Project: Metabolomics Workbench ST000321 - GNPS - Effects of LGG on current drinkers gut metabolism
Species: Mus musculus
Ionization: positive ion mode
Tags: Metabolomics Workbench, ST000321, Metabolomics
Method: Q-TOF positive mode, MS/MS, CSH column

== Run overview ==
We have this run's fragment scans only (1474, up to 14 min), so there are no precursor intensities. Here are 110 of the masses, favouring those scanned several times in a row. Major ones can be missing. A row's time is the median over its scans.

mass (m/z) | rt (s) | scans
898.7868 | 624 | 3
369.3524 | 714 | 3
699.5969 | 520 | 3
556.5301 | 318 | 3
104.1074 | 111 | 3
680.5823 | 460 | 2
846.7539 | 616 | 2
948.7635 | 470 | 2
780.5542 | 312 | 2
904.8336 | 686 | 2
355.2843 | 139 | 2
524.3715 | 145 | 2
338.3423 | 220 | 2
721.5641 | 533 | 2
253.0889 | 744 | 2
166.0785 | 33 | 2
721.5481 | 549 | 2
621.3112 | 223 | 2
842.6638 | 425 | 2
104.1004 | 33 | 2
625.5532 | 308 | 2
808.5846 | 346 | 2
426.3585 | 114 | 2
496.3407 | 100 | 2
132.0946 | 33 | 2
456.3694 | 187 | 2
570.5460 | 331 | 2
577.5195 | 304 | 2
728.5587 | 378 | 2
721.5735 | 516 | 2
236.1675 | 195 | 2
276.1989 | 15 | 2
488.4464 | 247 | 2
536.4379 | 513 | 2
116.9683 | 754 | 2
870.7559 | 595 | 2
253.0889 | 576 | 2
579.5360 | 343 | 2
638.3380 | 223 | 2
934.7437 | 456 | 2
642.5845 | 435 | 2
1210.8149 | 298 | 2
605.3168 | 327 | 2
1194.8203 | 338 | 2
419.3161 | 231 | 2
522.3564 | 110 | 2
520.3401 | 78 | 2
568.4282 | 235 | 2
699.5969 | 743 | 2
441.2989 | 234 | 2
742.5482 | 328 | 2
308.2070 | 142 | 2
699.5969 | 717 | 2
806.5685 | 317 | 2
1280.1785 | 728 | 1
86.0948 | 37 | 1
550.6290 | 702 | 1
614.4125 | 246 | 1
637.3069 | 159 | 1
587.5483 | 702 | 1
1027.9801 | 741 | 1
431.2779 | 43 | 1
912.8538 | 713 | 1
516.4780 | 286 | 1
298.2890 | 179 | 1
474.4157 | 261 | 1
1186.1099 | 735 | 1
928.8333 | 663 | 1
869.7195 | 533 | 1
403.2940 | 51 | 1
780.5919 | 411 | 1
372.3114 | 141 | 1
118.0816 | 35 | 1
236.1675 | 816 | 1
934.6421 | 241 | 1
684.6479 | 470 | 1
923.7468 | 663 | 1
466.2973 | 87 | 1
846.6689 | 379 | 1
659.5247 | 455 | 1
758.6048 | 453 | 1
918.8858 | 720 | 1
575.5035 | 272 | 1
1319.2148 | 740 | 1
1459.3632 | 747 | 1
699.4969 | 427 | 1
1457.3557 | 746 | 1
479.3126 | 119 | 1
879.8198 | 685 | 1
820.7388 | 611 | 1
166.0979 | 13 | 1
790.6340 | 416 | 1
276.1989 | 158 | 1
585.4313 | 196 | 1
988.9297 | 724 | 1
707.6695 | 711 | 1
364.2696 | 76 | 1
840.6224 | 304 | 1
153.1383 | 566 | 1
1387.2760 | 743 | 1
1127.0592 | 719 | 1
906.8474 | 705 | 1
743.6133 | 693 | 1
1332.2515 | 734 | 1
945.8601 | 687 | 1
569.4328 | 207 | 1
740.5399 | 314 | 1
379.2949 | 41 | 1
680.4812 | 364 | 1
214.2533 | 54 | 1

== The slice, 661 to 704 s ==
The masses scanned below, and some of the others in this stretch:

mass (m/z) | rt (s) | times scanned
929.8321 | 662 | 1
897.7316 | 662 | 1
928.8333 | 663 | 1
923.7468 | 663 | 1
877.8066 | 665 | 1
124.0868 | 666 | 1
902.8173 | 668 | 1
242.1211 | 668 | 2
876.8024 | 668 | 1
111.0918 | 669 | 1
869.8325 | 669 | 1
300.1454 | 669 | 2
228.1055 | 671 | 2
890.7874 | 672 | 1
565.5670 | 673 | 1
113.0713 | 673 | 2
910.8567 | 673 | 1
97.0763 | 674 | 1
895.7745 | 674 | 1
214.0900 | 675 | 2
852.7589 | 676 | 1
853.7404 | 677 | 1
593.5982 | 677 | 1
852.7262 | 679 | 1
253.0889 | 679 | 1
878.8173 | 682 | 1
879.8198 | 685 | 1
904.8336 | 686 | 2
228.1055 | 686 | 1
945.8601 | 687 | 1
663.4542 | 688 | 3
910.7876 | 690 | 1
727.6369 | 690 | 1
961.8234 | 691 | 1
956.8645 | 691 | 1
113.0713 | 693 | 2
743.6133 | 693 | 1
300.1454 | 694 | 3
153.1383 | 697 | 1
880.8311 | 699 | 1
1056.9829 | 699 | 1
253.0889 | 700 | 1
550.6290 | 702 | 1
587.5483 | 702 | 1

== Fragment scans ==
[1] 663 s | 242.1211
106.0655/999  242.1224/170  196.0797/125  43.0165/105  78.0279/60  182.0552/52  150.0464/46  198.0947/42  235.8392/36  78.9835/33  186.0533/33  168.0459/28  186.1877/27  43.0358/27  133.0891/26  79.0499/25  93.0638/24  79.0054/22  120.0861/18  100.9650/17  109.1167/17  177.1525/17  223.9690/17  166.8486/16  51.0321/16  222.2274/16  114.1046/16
Likely formula C12H19NO2S ([M+H]+, ion C12H20NO2S+). A better scan would help confirm this.
Peaks:
- 242.1224 C12H20NO2S+ (precursor)
- 198.0947 C10H16NOS+ (C2H4O lost)
- 106.0655 C7H8N+ (C5H12O2S lost)

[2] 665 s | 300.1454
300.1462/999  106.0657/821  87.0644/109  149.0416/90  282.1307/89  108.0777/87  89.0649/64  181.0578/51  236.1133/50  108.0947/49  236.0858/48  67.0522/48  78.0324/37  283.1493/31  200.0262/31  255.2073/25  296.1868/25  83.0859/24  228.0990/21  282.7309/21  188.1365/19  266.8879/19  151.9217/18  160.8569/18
By mass alone: 106.0657 C7H8N+. Tentative formulas, best first: C14H22NO6+, score 0.17.

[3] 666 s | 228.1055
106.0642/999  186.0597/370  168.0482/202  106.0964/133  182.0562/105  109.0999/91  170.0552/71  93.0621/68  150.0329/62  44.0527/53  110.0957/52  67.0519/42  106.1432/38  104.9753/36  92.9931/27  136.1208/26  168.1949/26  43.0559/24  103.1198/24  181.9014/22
Likely formula C11H17NO2S ([M+H]+, ion C11H18NO2S+). A better scan would help confirm this.
Peaks:
- 168.0482 C8H10NOS+ (C3H8O lost)
- 110.0957 C7H12N+ (C4H6O2S lost)
- 106.0642 C7H8N+ (C4H10O2S lost)

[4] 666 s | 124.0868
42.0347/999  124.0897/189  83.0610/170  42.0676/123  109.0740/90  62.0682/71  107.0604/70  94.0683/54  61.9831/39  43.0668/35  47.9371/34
Likely formula C6H9N3 ([M+H]+, ion C6H10N3+). A better scan would help confirm this.
Peaks:
- 107.0604 C6H7N2+ (NH3 lost)
- 83.0610 C4H7N2+ (C2H3N lost)
- 42.0347 C2H4N+ (C4H6N2 lost)
Ranked candidates:
- 3,3'-Iminobispropanenitrile, N#CCCNCCC#N as [M+H]+, p=0.20
- 1-(aziridin-2-yl)-3-methylimidazol-3-ium, C[n+]1ccn(C2CN2)c1 as [M]+, p=0.03
- something else, p=0.77

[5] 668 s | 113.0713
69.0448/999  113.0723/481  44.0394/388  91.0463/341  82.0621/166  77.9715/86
[M+H]+ of C5H8N2O; best candidate, uncertain: OCCn1ccnc1.
Peaks:
- 69.0448 C3H5N2+ (C2H4O lost)
Ranked candidates for C5H8N2O [M+H]+:
- OCCn1ccnc1, p=0.55
- something else, p=0.45

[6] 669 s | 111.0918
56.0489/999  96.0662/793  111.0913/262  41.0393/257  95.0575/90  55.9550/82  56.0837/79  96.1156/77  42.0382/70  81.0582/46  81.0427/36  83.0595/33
Ion formula C6H11N2+; adduct and structure open. A better scan would help confirm this.
Peaks:
- 111.0913 C6H11N2+ (precursor)
- 56.0489 C3H6N+ (C3H5N lost)
- 41.0393 C3H5+ (C3H6N2 lost)

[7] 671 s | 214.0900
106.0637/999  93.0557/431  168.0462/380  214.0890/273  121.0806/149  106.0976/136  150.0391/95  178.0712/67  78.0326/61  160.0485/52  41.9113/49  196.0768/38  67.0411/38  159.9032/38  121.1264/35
Tentative composition C10H16NO2S+. A better scan would help confirm this.

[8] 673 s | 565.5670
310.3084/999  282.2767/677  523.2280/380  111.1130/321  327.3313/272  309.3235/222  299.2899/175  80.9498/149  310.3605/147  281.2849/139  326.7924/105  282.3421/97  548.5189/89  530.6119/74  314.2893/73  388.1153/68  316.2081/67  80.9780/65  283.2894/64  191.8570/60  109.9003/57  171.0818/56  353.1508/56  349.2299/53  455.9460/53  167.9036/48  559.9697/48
Tentative composition C36H73N2O2+.

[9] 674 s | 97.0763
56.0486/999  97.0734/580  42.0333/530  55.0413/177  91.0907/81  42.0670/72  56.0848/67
Tentative formulas, best first: C5H9N2+, score 0.81. The first would be C5H8N2 as [M+H]+. If C5H9N2+: assigned ions: 56.0486 C3H6N+, 42.0333 C2H4N+.

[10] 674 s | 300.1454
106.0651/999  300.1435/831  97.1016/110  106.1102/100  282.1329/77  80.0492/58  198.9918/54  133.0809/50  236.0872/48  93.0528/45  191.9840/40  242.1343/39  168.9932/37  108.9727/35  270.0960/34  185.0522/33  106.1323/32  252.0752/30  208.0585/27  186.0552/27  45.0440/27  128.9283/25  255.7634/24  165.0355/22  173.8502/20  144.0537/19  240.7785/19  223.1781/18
Tentative formulas, best first: C14H22NO6+, score 0.77. The first would be C14H21NO6 as [M+H]+. If C14H22NO6+: assigned ions: 282.1329 C14H20NO5+, 106.0651 C7H8N+, 97.1016 C7H13+, 80.0492 C5H6N+.

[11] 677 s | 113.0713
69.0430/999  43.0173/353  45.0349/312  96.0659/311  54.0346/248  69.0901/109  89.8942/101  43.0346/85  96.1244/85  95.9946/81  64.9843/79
Ion formula C5H9N2O+; adduct and structure open. A better scan would help confirm this. Some main peaks are unassigned, so the spectrum may be mixed.

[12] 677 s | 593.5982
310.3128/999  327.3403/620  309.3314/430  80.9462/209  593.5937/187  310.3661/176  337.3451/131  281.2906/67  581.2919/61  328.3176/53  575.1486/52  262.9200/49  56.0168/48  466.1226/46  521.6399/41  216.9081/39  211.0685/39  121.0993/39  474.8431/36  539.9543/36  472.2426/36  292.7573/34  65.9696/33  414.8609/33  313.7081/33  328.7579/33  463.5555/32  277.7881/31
Likely formula C38H76N2O2 ([M+H]+, ion C38H77N2O2+). Some main peaks are unassigned, so the spectrum may be mixed.

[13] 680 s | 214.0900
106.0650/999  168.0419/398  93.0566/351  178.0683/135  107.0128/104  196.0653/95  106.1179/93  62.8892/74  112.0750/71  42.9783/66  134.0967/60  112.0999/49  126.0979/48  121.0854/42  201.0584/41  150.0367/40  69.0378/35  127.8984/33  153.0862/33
Likely formula C10H15NO2S ([M+H]+, ion C10H16NO2S+).
Peaks:
- 178.0683 C10H12NS+ (2 H2O lost)
- 134.0967 C9H12N+ (CH4O2S lost)
- 112.0750 C6H10NO+ (C4H6OS lost)
- 106.0650 C7H8N+ (C3H8O2S lost)
- 93.0566 C6H7N+•

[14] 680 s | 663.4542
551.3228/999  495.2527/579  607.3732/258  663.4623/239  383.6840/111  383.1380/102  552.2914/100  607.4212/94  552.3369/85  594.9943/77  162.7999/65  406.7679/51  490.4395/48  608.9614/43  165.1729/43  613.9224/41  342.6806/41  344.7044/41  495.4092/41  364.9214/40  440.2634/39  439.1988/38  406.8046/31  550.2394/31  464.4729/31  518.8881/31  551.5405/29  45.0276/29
Tentative composition C42H64O4P+. Some main peaks are unassigned, so the spectrum may be mixed.

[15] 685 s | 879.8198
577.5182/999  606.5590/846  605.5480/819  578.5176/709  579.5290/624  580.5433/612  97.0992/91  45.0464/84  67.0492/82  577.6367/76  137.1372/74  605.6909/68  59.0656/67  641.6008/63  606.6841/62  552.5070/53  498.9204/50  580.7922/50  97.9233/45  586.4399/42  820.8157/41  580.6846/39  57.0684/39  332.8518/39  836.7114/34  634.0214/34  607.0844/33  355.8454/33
Tentative composition C55H108NO6+.

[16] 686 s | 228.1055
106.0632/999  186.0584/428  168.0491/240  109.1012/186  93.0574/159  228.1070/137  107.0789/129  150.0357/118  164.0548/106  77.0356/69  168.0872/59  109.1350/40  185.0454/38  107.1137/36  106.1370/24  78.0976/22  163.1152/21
Ion formula C11H18NO2S+; adduct and structure open. A better scan would help confirm this. Some main peaks are unassigned, so the spectrum may be mixed.

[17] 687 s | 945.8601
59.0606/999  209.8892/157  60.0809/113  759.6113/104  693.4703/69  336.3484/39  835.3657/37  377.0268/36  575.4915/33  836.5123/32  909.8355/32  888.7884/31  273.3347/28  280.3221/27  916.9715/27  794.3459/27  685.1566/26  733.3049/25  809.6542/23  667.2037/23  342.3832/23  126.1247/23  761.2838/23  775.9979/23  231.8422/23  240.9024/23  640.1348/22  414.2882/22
Ion formula C59H113N2O6+; adduct and structure open. This ion alone may not settle the call.
Peaks:
- 60.0809 C3H10N+
- 59.0606 C2H7N2+

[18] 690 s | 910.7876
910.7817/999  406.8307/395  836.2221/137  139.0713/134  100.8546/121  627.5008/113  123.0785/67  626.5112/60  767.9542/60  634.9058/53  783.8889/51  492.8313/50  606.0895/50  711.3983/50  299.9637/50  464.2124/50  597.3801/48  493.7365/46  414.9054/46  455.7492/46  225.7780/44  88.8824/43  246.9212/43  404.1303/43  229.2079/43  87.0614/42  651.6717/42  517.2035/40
Tentative composition C58H104NO6+.

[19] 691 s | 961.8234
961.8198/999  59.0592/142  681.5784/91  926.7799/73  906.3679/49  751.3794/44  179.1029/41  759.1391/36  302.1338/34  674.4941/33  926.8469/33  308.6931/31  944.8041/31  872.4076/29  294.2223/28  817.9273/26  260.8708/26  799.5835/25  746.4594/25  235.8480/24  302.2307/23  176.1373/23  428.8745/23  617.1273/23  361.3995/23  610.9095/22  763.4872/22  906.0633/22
Ion formula C61H110NaO6+; adduct and structure open. This ion alone may not settle the call.

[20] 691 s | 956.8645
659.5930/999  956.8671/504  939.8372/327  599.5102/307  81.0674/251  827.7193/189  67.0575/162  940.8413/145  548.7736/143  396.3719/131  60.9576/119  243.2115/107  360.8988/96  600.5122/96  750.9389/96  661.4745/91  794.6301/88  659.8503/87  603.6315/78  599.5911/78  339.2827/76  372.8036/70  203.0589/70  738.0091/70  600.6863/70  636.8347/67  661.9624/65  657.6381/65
Ion formula C61H114NO6+; adduct and structure open.
Peaks:
- 956.8671 C61H114NO6+ (precursor)
- 939.8372 C61H111O6+ (NH3 lost)
- 659.5930 C43H79O4+
- 657.6381 C41H85O5+

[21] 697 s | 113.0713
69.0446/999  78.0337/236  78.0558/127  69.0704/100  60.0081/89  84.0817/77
Likely formula C5H8N2O ([M+H]+, ion C5H9N2O+).
Peaks:
- 78.0337 C5H4N+ (H2O + NH3 lost)
- 69.0446 C3H5N2+ (C2H4O lost)
Ranked candidates for C5H8N2O [M+H]+:
- OCCn1ccnc1, p=0.43
- something else, p=0.57

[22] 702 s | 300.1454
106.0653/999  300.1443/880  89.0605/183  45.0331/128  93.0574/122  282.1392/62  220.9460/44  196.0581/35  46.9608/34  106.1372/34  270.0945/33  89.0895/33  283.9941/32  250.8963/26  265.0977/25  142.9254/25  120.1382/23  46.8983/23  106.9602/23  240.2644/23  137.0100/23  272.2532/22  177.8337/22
By mass alone: 106.0653 C7H8N+, 45.0331 C2H5O+. Tentative formulas, best first: C14H22NO6+, score 0.15.

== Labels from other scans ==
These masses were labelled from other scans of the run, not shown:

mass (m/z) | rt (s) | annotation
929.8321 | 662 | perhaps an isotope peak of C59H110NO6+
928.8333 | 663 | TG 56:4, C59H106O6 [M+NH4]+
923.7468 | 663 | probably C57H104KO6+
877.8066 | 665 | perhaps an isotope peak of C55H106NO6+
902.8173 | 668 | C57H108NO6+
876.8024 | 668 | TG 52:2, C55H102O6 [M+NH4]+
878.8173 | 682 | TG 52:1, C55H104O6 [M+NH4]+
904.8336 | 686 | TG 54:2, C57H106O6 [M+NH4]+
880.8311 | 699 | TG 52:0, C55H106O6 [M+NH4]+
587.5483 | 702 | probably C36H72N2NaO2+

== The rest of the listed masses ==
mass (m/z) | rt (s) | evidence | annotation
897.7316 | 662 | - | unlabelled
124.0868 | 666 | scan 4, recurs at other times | probably C6H9N3 [M+H]+ (perhaps background, or a peak's tail)
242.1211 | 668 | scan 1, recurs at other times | probably C12H19NO2S [M+H]+ (perhaps background, or a peak's tail)
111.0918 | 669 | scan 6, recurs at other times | probably C6H11N2+ (perhaps background, or a peak's tail)
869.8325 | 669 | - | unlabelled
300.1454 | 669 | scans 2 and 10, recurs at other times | unlabelled (perhaps background, or a peak's tail)
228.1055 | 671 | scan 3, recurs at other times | probably C11H17NO2S [M+H]+ (perhaps background, or a peak's tail)
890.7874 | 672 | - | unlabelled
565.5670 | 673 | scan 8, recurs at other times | tentatively C36H73N2O2+ (perhaps background, or a peak's tail)
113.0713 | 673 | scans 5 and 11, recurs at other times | tentatively OCCn1ccnc1, C5H8N2O [M+H]+ (perhaps background, or a peak's tail)
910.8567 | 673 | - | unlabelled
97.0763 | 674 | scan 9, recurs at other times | unlabelled (perhaps background, or a peak's tail)
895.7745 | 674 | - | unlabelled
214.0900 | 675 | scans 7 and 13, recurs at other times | probably C10H15NO2S [M+H]+ (perhaps background, or a peak's tail)
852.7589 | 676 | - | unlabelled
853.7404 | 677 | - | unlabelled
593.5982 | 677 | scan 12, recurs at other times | probably C38H76N2O2 [M+H]+ (the spectrum may be mixed) (perhaps background, or a peak's tail)
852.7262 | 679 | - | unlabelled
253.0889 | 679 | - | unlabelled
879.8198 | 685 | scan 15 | perhaps an isotope peak of C55H108NO6+
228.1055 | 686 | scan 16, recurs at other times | probably C11H18NO2S+ (the spectrum may be mixed) (perhaps background, or a peak's tail)
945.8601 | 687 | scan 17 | probably C59H113N2O6+
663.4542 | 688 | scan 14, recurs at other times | tentatively C42H64O4P+ (the spectrum may be mixed) (perhaps background, or a peak's tail)
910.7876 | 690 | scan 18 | tentatively C58H104NO6+
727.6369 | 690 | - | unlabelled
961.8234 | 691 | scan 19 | probably C61H110NaO6+
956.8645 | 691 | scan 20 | C61H114NO6+
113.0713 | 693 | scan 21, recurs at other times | probably C5H8N2O [M+H]+ (perhaps background, or a peak's tail)
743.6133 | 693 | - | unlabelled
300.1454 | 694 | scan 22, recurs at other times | unlabelled (perhaps background, or a peak's tail)
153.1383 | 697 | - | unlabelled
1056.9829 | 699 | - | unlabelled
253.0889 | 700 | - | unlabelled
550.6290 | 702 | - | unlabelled